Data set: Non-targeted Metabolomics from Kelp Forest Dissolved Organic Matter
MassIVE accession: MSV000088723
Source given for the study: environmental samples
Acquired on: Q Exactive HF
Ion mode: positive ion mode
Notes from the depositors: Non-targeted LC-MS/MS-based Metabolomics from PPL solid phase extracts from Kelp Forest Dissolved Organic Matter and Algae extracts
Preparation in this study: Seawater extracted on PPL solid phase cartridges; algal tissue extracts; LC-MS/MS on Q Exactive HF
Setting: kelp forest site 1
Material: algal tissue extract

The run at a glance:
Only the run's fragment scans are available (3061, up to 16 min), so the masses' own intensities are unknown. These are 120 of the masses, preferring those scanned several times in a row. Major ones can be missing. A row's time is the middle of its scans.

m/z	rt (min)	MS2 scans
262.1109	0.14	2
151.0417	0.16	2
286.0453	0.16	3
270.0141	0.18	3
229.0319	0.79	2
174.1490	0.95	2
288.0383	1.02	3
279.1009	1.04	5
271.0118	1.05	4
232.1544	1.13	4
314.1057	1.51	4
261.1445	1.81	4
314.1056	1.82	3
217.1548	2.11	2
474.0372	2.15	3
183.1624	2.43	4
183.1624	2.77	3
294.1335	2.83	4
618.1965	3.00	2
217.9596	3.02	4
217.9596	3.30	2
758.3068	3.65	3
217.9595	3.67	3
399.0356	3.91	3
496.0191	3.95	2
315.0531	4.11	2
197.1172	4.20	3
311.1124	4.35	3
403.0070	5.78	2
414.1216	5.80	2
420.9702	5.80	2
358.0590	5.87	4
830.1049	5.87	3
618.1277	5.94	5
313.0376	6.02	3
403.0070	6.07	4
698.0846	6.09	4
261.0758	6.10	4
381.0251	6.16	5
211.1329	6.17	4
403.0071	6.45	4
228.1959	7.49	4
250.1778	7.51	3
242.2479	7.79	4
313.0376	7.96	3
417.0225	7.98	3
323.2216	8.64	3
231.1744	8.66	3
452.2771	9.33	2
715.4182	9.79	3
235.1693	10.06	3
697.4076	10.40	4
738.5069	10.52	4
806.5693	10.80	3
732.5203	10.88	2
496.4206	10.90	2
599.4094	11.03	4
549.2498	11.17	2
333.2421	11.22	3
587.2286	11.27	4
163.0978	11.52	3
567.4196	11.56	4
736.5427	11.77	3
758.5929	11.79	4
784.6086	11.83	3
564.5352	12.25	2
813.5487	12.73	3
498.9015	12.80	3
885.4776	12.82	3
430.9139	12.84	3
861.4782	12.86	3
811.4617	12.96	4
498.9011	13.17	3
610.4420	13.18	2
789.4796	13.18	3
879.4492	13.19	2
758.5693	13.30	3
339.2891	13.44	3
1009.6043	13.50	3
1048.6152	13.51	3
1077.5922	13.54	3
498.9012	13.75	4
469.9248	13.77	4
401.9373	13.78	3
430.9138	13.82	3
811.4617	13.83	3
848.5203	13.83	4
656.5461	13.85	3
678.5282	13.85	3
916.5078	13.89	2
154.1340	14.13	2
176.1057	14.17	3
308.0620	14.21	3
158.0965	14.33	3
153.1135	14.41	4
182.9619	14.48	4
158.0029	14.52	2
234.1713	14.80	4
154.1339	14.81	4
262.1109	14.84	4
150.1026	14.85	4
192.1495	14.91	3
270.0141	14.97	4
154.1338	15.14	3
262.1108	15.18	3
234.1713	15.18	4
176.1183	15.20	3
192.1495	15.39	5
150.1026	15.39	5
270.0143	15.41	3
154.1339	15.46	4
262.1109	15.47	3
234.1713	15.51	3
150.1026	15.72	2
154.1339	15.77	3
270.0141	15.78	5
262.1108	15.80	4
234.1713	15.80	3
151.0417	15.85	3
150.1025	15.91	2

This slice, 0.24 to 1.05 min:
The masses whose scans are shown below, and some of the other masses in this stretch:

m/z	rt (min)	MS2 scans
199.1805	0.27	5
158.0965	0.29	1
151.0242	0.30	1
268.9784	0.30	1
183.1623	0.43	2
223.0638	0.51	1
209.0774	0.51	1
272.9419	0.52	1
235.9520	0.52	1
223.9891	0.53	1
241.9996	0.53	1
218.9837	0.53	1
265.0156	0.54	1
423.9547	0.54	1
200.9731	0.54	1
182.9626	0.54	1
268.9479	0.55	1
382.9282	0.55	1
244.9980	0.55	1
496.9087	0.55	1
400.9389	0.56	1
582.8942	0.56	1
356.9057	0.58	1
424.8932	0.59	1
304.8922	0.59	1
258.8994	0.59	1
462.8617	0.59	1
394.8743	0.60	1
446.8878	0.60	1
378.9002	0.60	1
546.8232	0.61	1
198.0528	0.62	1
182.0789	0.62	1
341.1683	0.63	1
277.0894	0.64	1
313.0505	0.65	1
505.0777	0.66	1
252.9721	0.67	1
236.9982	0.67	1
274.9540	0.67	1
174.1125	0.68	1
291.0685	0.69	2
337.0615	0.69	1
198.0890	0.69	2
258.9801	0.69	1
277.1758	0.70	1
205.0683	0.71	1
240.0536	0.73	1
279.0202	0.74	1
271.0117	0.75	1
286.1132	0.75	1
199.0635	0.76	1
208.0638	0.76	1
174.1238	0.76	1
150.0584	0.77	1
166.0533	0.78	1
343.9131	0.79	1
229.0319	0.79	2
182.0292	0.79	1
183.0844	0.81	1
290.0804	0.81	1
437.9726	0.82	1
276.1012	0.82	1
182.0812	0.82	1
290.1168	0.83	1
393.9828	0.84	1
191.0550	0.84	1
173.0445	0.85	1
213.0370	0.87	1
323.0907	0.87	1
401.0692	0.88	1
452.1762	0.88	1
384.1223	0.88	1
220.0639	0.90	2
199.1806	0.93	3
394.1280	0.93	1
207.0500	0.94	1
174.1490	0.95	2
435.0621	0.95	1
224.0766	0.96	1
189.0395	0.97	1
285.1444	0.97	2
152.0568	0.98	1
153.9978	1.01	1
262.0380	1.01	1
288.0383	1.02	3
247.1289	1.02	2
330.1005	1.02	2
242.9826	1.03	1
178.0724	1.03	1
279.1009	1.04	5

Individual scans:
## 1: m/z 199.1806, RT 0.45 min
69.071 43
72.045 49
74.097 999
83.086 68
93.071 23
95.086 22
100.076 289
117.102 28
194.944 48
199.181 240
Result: Likely formula C11H22N2O ([M+H]+, ion C11H23N2O+). Estimated probability 0.94. Class: Organic carbonic acids and derivatives.
Fragment ions:
- 69.071 C5H9+ (C6H14N2O lost)
- 72.045 C3H6NO+ (C8H17N lost)
- 74.097 C4H12N+ (C7H11NO lost)
- 83.086 C6H11+ (C5H12N2O lost)
- 100.076 C5H10NO+ (C6H13N lost)
- 199.181 C11H23N2O+ precursor
Chance of each structure for C11H22N2O [M+H]+:
- 3-cyclohexyl-1,1-diethylurea, CCN(CC)C(=O)NC1CCCCC1, p=0.20
- none of these, p=0.80

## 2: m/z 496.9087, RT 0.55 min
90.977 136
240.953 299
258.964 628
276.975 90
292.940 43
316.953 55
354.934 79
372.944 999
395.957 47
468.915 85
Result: Likely inorganic or metal-containing ion. Estimated probability 0.80.

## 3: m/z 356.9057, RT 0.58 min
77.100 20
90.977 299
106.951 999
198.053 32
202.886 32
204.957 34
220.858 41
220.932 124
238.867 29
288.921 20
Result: Likely inorganic or metal-containing ion. Estimated probability 0.80.

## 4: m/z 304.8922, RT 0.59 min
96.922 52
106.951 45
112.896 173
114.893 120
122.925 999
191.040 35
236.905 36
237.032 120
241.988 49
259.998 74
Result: Likely inorganic or metal-containing ion. Estimated probability 0.80.

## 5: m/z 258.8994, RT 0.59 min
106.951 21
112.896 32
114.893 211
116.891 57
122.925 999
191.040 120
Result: Likely inorganic or metal-containing ion. Estimated probability 0.80.

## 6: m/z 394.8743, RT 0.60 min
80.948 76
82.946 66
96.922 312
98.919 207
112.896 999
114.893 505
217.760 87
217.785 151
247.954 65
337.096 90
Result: Likely inorganic or metal-containing ion. Estimated probability 0.65.

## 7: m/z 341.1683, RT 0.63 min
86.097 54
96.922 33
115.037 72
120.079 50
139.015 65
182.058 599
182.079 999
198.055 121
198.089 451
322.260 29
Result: Ion formula probably C14H26N2NaO6+. This ion alone may not settle the call. Estimated probability 0.68.
Fragment ions:
- 86.097 C5H12N+
- 115.037 C3H8NaO3+
- 120.079 C6H11NNa+
- 182.079 C7H13NNaO3+ (C7H13NO3 lost)

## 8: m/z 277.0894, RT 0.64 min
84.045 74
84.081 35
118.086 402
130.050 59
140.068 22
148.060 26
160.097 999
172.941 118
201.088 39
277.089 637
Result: The ion is C9H18NaO8+. This ion alone may not settle the call. Much of the strong signal is not assigned to this ion.

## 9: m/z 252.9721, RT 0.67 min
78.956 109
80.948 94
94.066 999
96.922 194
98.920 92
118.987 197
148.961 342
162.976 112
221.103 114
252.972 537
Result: Likely inorganic or metal-containing ion. Estimated probability 0.65.

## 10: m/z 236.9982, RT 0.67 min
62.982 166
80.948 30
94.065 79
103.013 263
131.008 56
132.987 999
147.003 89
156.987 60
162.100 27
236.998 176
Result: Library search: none. Candidate ion formulas, none certain: C7H10O5PS+, score 0.17.

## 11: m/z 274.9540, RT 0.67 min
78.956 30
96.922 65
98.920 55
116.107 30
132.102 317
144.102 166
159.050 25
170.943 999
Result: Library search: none. Formula: undetermined.

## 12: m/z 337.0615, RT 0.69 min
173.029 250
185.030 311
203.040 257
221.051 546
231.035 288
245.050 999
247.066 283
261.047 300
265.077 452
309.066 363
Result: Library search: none. Formula: undetermined.

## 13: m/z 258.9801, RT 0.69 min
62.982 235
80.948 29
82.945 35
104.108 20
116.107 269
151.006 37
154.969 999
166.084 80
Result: Likely inorganic or metal-containing ion. Estimated probability 0.80.

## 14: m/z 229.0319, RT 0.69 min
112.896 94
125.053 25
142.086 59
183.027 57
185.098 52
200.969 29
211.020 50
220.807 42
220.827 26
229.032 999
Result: Ion formula probably C7H10NaO7+. May be an in-source fragment.

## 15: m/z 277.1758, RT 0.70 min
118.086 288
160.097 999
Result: Ion formula probably C12H25N2O5+. Estimated probability 0.50.
Fragment ions:
- 118.086 C5H12NO2+ (C7H13NO3 lost)
- 160.097 C7H14NO3+ (C5H11NO2 lost)

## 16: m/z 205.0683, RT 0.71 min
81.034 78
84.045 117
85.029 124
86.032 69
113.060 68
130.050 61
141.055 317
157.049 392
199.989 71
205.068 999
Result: Ion formula probably C6H14NaO6+. This scan alone may not settle the call.

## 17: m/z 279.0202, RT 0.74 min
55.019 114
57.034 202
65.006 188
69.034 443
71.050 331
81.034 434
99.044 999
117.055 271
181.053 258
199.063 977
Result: Ion formula probably C6H15O8S2+. Estimated probability 0.80.
Fragment ions:
- 55.019 C3H3O+
- 57.034 C3H5O+
- 65.006 CH5OS+
- 69.034 C4H5O+
- 71.050 C4H7O+
- 81.034 C5H5O+
- 99.044 C5H7O2+
- 117.055 C5H9O3+
- 181.053 C6H13O4S+ (H2O4S lost)
- 199.063 C6H15O5S+ (SO3 lost)

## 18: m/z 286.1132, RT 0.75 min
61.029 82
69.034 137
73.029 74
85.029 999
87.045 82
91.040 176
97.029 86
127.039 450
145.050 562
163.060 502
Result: Likely formula C9H16O9 ([M+NH4]+, ion C9H20NO9+). Estimated probability 0.98.
Fragment ions:
- 61.029 C2H5O2+
- 69.034 C4H5O+
- 73.029 C3H5O2+
- 85.029 C4H5O2+
- 87.045 C4H7O2+ (C5H13NO7 lost)
- 91.040 C3H7O3+ (C6H13NO6 lost)
- 97.029 C5H5O2+
- 127.039 C6H7O3+
- 145.050 C6H9O4+
- 163.060 C6H11O5+ (C3H9NO4 lost)

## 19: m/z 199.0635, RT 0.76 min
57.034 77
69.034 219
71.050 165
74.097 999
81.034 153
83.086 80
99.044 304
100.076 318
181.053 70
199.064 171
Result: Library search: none. Formula: undetermined. Small ions: 83.086 C6H11+, 81.034 C5H5O+, 71.050 C4H7O+, 69.034 C4H5O+.

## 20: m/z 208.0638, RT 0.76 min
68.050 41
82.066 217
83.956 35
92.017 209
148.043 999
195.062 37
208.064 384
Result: Likely formula C7H13NO4S ([M+H]+, ion C7H14NO4S+). Estimated probability 0.78.
Fragment ions:
- 68.050 C4H6N+ (C3H8O4S lost)
- 82.066 C5H8N+ (C2H6O4S lost)
- 92.017 C2H6NOS+ (C5H8O3 lost)
- 148.043 C5H10NO2S+ (C2H4O2 lost)
- 208.064 C7H14NO4S+ precursor

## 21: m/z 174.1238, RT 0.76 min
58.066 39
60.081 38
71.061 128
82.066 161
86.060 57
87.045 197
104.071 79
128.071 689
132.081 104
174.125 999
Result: The ion is C7H16N3O2+. Estimated probability 0.97. Class: Carboxylic acids and derivatives.
Fragment ions:
- 58.066 C3H8N+ (C4H8N2O2 lost)
- 60.081 C3H10N+ (C4H6N2O2 lost)
- 71.061 C3H7N2+ (C4H9NO2 lost)
- 82.066 C5H8N+ (C2H8N2O2 lost)
- 86.060 C4H8NO+ (C3H8N2O lost)
- 87.045 C4H7O2+ (C3H9N3 lost)
- 104.071 C4H10NO2+ (C3H6N2 lost)
- 128.071 C6H10NO2+ (CH6N2 lost)
- 174.125 C7H16N3O2+ precursor

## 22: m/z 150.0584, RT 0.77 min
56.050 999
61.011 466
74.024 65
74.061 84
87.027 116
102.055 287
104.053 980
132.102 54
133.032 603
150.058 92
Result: C5H11NO2S, seen as [M+H]+. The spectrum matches Methionine, CSCCC(N)C(=O)O (MSI level 2). Compound class: Organic acids and derivatives > Carboxylic acids and derivatives.
Fragment ions:
- 56.050 C3H6N+ (C2H6O2S lost)
- 61.011 C2H5S+ (C3H7NO2 lost)
- 74.024 C2H4NO2+ (C3H8S lost)
- 74.061 C3H8NO+ (C2H4OS lost)
- 87.027 C4H7S+ (CH5NO2 lost)
- 102.055 C4H8NO2+ (CH4S lost)
- 104.053 C4H10NS+ (CH2O2 lost)
- 133.032 C5H9O2S+ (NH3 lost)
- 150.058 C5H12NO2S+ precursor

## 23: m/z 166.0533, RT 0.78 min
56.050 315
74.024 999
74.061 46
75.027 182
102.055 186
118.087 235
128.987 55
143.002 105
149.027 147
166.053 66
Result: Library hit: Methionine sulfoxide; C5H11NO3S; [M+H]+; C[S+]([O-])CCC(N)C(=O)O. Belongs to Carboxylic acids and derivatives.
Fragment ions:
- 56.050 C3H6N+ (C2H6O3S lost)
- 74.024 C2H4NO2+ (C3H8OS lost)
- 74.061 C3H8NO+ (C2H4O2S lost)
- 102.055 C4H8NO2+ (*CCC(N)C(=O)O)
- 149.027 C5H9O3S+ (NH3 lost)
- 166.053 C5H12NO3S+ precursor

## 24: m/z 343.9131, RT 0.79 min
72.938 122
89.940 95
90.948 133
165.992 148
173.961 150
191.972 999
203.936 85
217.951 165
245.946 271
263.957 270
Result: Likely inorganic or metal-containing ion. Estimated probability 0.65.

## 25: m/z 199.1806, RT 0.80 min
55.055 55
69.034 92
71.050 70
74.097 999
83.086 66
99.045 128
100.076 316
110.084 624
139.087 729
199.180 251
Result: Likely formula C11H22N2O ([M+H]+, ion C11H23N2O+). Estimated probability 0.91. Class: Organic carbonic acids and derivatives. This scan alone may not settle the call.
Fragment ions:
- 55.055 C4H7+ (C7H16N2O lost)
- 69.034 C4H5O+ (C7H18N2 lost)
- 71.050 C4H7O+ (C7H16N2 lost)
- 74.097 C4H12N+ (C7H11NO lost)
- 83.086 C6H11+ (C5H12N2O lost)
- 100.076 C5H10NO+ (C6H13N lost)
- 199.180 C11H23N2O+ precursor
Chance of each structure for C11H22N2O [M+H]+:
- 3-cyclohexyl-1,1-diethylurea, CCN(CC)C(=O)NC1CCCCC1, p=0.41
- none of these, p=0.59

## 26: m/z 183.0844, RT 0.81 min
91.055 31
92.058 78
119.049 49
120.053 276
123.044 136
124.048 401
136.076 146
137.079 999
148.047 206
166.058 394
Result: The ion is C9H12NO3+. What was isolated is the M+1 isotope of that ion.

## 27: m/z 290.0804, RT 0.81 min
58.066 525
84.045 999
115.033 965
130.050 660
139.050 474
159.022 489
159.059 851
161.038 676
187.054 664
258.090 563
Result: Likely formula C10H15N3O5S ([M+H]+, ion C10H16N3O5S+). Estimated probability 0.84. Class: Carboxylic acids and derivatives.
Fragment ions:
- 58.066 C3H8N+
- 84.045 C4H6NO+
- 115.033 C4H7N2S+ (C6H9NO5 lost)
- 130.050 C5H8NO3+ (C5H8N2O2S lost)
- 139.050 C6H7N2O2+ (C4H9NO3S lost)
- 159.022 C5H7N2O2S+ (C5H9NO3 lost)
- 159.059 C6H11N2OS+ (C4H5NO4 lost)
- 161.038 C5H9N2O2S+ (C5H7NO3 lost)
- 187.054 C7H11N2O2S+ (C3H5NO3 lost)

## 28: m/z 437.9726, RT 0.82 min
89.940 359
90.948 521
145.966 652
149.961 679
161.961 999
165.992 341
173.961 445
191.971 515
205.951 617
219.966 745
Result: Likely inorganic or metal-containing ion. Estimated probability 0.80.

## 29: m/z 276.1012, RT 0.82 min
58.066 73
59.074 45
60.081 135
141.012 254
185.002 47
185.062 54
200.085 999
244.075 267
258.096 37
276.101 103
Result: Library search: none. Formula: undetermined. Neutral losses: CH4O to 244.075. Small ions: 58.066 C3H8N+.

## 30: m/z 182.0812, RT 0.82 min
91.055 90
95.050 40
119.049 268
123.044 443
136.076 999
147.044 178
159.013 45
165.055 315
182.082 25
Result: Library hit: Tyrosine; C9H11NO3; [M+H]+; NC(Cc1ccc(O)cc1)C(=O)O. Class: Organic acids and derivatives > Carboxylic acids and derivatives.
Fragment ions:
- 91.055 C7H7+ (C2H5NO3 lost)
- 95.050 C6H7O+ (C3H5NO2 lost)
- 119.049 C8H7O+ (CH5NO2 lost)
- 123.044 C7H7O2+ (C2H5NO lost)
- 136.076 C8H10NO+ (CH2O2 lost)
- 147.044 C9H7O2+ (H2O + NH3 lost)
- 165.055 C9H9O3+ (NH3 lost)
- 182.082 C9H12NO3+ precursor

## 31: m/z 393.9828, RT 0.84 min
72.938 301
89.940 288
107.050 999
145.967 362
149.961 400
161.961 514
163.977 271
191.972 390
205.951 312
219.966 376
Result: Likely inorganic or metal-containing ion. Estimated probability 0.80.

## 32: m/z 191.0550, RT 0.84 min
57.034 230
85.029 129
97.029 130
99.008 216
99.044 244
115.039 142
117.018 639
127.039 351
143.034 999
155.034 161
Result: The ion is C7H11O6+. Estimated probability 1.00.
Fragment ions:
- 57.034 C3H5O+ (C4H6O5 lost)
- 85.029 C4H5O2+ (C3H6O4 lost)
- 97.029 C5H5O2+ (C2H6O4 lost)
- 99.008 C4H3O3+ (C3H8O3 lost)
- 99.044 C5H7O2+ (C2H4O4 lost)
- 115.039 C5H7O3+ (C2H4O3 lost)
- 117.018 C4H5O4+ (C3H6O2 lost)
- 127.039 C6H7O3+ (CH2O2 + H2O lost)
- 143.034 C6H7O4+ (CH4O2 lost)
- 155.034 C7H7O4+ (2 H2O lost)
Chance of each structure for C7H10O6 [M+H]+:
- COC1=C(O)C(=O)OC1C(O)CO, p=0.08
- 2-O-methylascorbic acid, COC1=C(O)C(C(O)CO)OC1=O, p=0.08
- none of these, p=0.84

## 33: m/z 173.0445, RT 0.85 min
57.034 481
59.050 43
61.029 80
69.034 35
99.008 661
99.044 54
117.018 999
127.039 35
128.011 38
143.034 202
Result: The ion is C7H9O5+. Estimated probability 1.00.
Fragment ions:
- 57.034 C3H5O+ (C4H4O4 lost)
- 59.050 C3H7O+ (C4H2O4 lost)
- 61.029 C2H5O2+ (C5H4O3 lost)
- 99.008 C4H3O3+ (C3H6O2 lost)
- 99.044 C5H7O2+ (C2H2O3 lost)
- 117.018 C4H5O4+ (C3H4O lost)
- 143.034 C6H7O4+ (CH2O lost)

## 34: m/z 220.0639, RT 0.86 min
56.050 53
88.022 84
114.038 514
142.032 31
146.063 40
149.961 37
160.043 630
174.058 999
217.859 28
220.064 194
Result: Likely formula C8H13NO4S ([M+H]+, ion C8H14NO4S+). Estimated probability 0.97. Class: Carboxylic acids and derivatives.
Fragment ions:
- 56.050 C3H6N+ (C5H8O4S lost)
- 88.022 C3H6NS+ (C5H8O4 lost)
- 114.038 C5H8NS+ (C3H6O4 lost)
- 146.063 C6H12NOS+ (C2H2O3 lost)
- 160.043 C6H10NO2S+ (C2H4O2 lost)
- 174.058 C7H12NO2S+ (CH2O2 lost)
- 220.064 C8H14NO4S+ precursor
Chance of each structure for C8H13NO4S [M+H]+:
- COC(=O)C(C)N1CSCC1C(=O)O (in silico), p=0.16
- none of these, p=0.84

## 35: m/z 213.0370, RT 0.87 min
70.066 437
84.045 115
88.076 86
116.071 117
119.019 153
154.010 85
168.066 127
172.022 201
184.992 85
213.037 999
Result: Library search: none. Formula: undetermined.

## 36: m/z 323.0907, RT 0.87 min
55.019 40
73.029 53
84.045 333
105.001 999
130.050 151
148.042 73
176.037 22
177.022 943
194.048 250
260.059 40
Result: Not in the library, but it fragments like Glutamyl-S-allylcysteine (C=CCSCC(NC(=O)CCC(N)C(=O)O)C(=O)O) offset by +31.9898 = +O2. Likely C11H18N2O7S, observed as [M+H]+. Probably two more oxygens; the site is not known. The scaffold is a hypothesis.
Fragment ions:
- 73.029 C3H5O2+
- 84.045 C4H6NO+
- 105.001 C3H5O2S+
- 130.050 C5H8NO3+ (C6H11NO4S lost)
- 148.042 C5H10NO2S+ (C6H9NO5 lost)
- 177.022 C6H9O4S+ (C5H10N2O3 lost)
- 194.048 C6H12NO4S+ (C5H7NO3 lost)
- 260.059 C10H14NO5S+ (CH5NO2 lost)

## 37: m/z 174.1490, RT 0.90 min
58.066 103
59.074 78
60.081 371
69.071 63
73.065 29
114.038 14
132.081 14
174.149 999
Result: Likely formula C9H19NO2 ([M+H]+, ion C9H20NO2+). Estimated probability 0.72. Class: Carboxylic acids and derivatives.
Fragment ions:
- 58.066 C3H8N+ (C6H12O2 lost)
- 60.081 C3H10N+ (C6H10O2 lost)
- 69.071 C5H9+ (C4H11NO2 lost)
- 73.065 C4H9O+ (C5H11NO lost)
- 174.149 C9H20NO2+ precursor
Chance of each structure for C9H19NO2 [M+H]+:
- 3-methyl-2-(trimethylammonio)pentanoate, CCC(C)C(C(=O)[O-])[N+](C)(C)C, p=0.18
- [(1S)-1-carboxy-3-methylbutyl]-trimethylazanium, CC(C)CC(C(=O)[O-])[N+](C)(C)C, p=0.11
- none of these, p=0.71

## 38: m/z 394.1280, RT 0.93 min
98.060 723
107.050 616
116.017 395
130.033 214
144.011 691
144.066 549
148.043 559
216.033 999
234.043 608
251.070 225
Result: Ion formula probably C14H24N3O8S+. Estimated probability 0.55.
Fragment ions:
- 98.060 C5H8NO+
- 107.050 C7H7O+
- 116.017 C4H6NOS+
- 130.033 C5H8NOS+
- 144.011 C5H6NO2S+
- 144.066 C6H10NO3+
- 148.043 C5H10NO2S+
- 216.033 C8H10NO4S+ (C6H14N2O4 lost)
- 234.043 C8H12NO5S+ (C6H12N2O3 lost)
- 251.070 C8H15N2O5S+ (C6H9NO3 lost)

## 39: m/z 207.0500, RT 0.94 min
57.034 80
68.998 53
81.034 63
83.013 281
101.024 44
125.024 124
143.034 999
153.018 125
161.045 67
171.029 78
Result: Likely formula C7H10O7 ([M+H]+, ion C7H11O7+). Estimated probability 1.00.
Fragment ions:
- 57.034 C3H5O+ (C4H6O6 lost)
- 68.998 C3HO2+ (C4H10O5 lost)
- 81.034 C5H5O+ (C2H6O6 lost)
- 83.013 C4H3O2+ (C3H8O5 lost)
- 101.024 C4H5O3+ (C3H6O4 lost)
- 125.024 C6H5O3+
- 143.034 C6H7O4+ (CH2O2 + H2O lost)
- 153.018 C7H5O4+ (3 H2O lost)
- 161.045 C6H9O5+ (CH2O2 lost)
- 171.029 C7H7O5+ (2 H2O lost)
Chance of each structure for C7H10O7 [M+H]+:
- Homocitric acid, O=C(O)CCC(O)(CC(=O)O)C(=O)O, p=0.41
- 2-methylcitrate, CC(C(=O)O)C(O)(CC(=O)O)C(=O)O, p=0.21
- 3-(carboxymethyl)-3-hydroxypentanedioic acid, O=C(O)CC(O)(CC(=O)O)CC(=O)O, p=0.08
- 2-methylisocitrate, CC(O)(C(=O)O)C(CC(=O)O)C(=O)O, p=0.04
- none of these, p=0.26

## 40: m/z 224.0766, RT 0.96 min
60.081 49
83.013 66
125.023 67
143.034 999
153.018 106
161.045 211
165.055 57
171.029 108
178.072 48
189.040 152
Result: Elutes with scan 39, and the two masses fit one molecule, C7H10O7, as [M+H]+ there and [M+NH4]+ here. So this ion is probably C7H14NO7+.
Fragment ions:
- 83.013 C4H3O2+
- 125.023 C6H5O3+
- 143.034 C6H7O4+
- 153.018 C7H5O4+
- 161.045 C6H9O5+ (CH5NO2 lost)
- 171.029 C7H7O5+ (2 H2O + NH3 lost)
- 178.072 C6H12NO5+ (CH2O2 lost)
- 189.040 C7H9O6+ (H2O + NH3 lost)
Chance of each structure for C7H10O7 [M+NH4]+:
- Homocitric acid, O=C(O)CCC(O)(CC(=O)O)C(=O)O, p=0.23
- 2-methylcitrate, CC(C(=O)O)C(O)(CC(=O)O)C(=O)O, p=0.13
- 3-(carboxymethyl)-3-hydroxypentanedioic acid, O=C(O)CC(O)(CC(=O)O)CC(=O)O, p=0.06
- 2-methylisocitrate, CC(O)(C(=O)O)C(CC(=O)O)C(=O)O, p=0.04
- none of these, p=0.54

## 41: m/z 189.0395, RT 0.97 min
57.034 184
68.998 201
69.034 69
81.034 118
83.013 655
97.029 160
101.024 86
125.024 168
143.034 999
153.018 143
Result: Comes out with scan 39, and together they fit one molecule, C7H10O7, as [M+H]+ there and [M+H-H2O]+ here. So this ion is probably C7H9O6+.
Fragment ions:
- 57.034 C3H5O+ (C4H4O5 lost)
- 68.998 C3HO2+ (C4H8O4 lost)
- 69.034 C4H5O+ (C3H4O5 lost)
- 81.034 C5H5O+ (C2H4O5 lost)
- 83.013 C4H3O2+ (C3H6O4 lost)
- 97.029 C5H5O2+ (C2H4O4 lost)
- 101.024 C4H5O3+ (C3H4O3 lost)
- 125.024 C6H5O3+ (CH2O2 + H2O lost)
- 143.034 C6H7O4+ (CH2O2 lost)
- 153.018 C7H5O4+ (2 H2O lost)

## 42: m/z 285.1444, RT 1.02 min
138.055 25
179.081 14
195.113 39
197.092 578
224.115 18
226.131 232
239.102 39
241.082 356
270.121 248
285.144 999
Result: [M+H]+ of C13H20N2O5: Palythene, CC=CNC1=C(OC)C(=NCC(=O)O)CC(O)(CO)C1. Estimated probability 0.98. Class: Carboxylic acids and derivatives.
Fragment ions:
- 138.055 C7H8NO2+ (C6H13NO3 lost)
- 195.113 C10H15N2O2+ (C3H6O3 lost)
- 197.092 C9H13N2O3+ (C4H8O2 lost)
- 226.131 C11H18N2O3+•
- 241.082 C10H13N2O5+ (C3H8 lost)
- 270.121 C12H18N2O5+•
- 285.144 C13H21N2O5+ precursor
Chance of each structure for C13H20N2O5 [M+H]+:
- Palythene, CC=CNC1=C(OC)C(=NCC(=O)O)CC(O)(CO)C1, p=0.98
- none of these, p=0.02

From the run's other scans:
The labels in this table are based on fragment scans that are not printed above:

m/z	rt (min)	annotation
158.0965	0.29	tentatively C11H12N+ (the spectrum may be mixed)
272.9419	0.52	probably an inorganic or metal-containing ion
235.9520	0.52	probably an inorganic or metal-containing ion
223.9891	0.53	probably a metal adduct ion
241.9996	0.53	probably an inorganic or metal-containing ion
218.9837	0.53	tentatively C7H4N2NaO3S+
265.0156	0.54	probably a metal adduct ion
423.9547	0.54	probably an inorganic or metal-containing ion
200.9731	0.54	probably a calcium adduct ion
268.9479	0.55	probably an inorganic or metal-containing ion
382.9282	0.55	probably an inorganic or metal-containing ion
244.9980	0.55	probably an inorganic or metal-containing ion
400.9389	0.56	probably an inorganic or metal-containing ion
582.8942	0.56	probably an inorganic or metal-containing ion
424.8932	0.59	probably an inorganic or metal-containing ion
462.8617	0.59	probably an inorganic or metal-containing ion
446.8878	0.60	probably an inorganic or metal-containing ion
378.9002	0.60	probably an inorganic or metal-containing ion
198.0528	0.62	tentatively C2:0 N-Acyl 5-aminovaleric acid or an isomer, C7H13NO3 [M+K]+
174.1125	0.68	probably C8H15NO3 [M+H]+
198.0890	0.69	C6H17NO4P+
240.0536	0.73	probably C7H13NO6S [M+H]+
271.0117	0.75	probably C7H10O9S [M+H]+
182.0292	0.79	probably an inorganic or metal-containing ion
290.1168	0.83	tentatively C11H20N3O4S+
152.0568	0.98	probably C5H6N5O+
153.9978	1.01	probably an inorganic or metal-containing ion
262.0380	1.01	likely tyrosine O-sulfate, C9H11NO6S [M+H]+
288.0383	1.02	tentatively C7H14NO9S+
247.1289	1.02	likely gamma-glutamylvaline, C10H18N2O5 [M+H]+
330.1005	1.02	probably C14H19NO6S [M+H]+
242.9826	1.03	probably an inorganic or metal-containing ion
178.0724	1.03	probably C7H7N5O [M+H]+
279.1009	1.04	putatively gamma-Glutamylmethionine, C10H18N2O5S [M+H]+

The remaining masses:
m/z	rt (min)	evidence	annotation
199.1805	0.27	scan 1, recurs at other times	probably C11H22N2O [M+H]+ (perhaps background, or a peak's tail)
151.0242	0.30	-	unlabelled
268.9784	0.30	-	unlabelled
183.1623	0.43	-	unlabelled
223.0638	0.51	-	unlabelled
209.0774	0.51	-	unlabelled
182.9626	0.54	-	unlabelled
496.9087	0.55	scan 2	probably an inorganic or metal-containing ion
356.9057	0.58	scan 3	probably an inorganic or metal-containing ion
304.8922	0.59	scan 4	probably an inorganic or metal-containing ion
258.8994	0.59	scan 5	probably an inorganic or metal-containing ion
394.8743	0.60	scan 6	probably an inorganic or metal-containing ion
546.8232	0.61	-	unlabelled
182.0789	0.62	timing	probably [M+Na]+ of the molecule that gives 198.0528 (tentatively C2:0 N-Acyl 5-aminovaleric acid or an isomer)
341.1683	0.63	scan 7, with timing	probably [2M+Na]+ of the molecule that gives 198.0528 (tentatively C2:0 N-Acyl 5-aminovaleric acid or an isomer)
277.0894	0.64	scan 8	probably C9H18NaO8+ (the spectrum may be mixed)
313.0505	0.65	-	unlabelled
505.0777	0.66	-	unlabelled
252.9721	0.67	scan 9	probably an inorganic or metal-containing ion
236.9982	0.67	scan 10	unlabelled
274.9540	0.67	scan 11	unlabelled
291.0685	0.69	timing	probably [M+Na]+ of the molecule that gives 286.1132 (C9H16O9)
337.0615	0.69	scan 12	unlabelled
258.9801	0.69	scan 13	probably an inorganic or metal-containing ion
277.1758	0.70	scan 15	tentatively C12H25N2O5+
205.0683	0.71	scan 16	tentatively C6H14NaO6+
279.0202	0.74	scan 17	tentatively C6H15O8S2+
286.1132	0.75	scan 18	probably C9H16O9 [M+NH4]+
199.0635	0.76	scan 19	unlabelled
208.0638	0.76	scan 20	probably C7H13NO4S [M+H]+
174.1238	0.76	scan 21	C7H16N3O2+
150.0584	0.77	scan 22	putatively Methionine, C5H11NO2S [M+H]+
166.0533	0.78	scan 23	putatively Methionine sulfoxide, C5H11NO3S [M+H]+
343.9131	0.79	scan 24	probably an inorganic or metal-containing ion
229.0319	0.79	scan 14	tentatively C7H10NaO7+
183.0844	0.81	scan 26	perhaps an isotope peak of C9H12NO3+
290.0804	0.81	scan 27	probably C10H15N3O5S [M+H]+
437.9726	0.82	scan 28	probably an inorganic or metal-containing ion
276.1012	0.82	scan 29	unlabelled
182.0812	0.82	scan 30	putatively Tyrosine, C9H11NO3 [M+H]+
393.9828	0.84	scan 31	probably an inorganic or metal-containing ion
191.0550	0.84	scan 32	C7H11O6+
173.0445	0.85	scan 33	C7H9O5+
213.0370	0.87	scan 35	unlabelled
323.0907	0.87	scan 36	probably C11H18N2O7S [M+H]+
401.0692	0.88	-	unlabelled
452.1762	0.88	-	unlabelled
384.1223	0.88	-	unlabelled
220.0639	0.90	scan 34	probably C8H13NO4S [M+H]+
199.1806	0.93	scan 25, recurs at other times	probably C11H22N2O [M+H]+ (perhaps background, or a peak's tail)
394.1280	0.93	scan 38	tentatively C14H24N3O8S+
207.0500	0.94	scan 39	probably C7H10O7 [M+H]+
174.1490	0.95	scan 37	probably C9H19NO2 [M+H]+
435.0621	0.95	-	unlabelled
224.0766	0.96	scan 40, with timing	probably [M+NH4]+ of the molecule that gives 207.0500 (C7H10O7)
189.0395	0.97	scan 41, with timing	probably [M+H-H2O]+ of the molecule that gives 207.0500 (C7H10O7)
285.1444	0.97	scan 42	Palythene, C13H20N2O5 [M+H]+

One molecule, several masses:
- At 0.62 min, 3 masses probably come from one molecule, tentatively C2:0 N-Acyl 5-aminovaleric acid or an isomer (C7H13NO3): 198.0528 [M+K]+, 182.0789 [M+Na]+ and 341.1683 [2M+Na]+.
- At 0.75 min, 2 masses probably come from one molecule, C9H16O9: 286.1132 [M+NH4]+ and 291.0685 [M+Na]+.
- At 0.94 min, 3 masses probably come from one molecule, C7H10O7: 207.0500 [M+H]+, 224.0766 [M+NH4]+ and 189.0395 [M+H-H2O]+.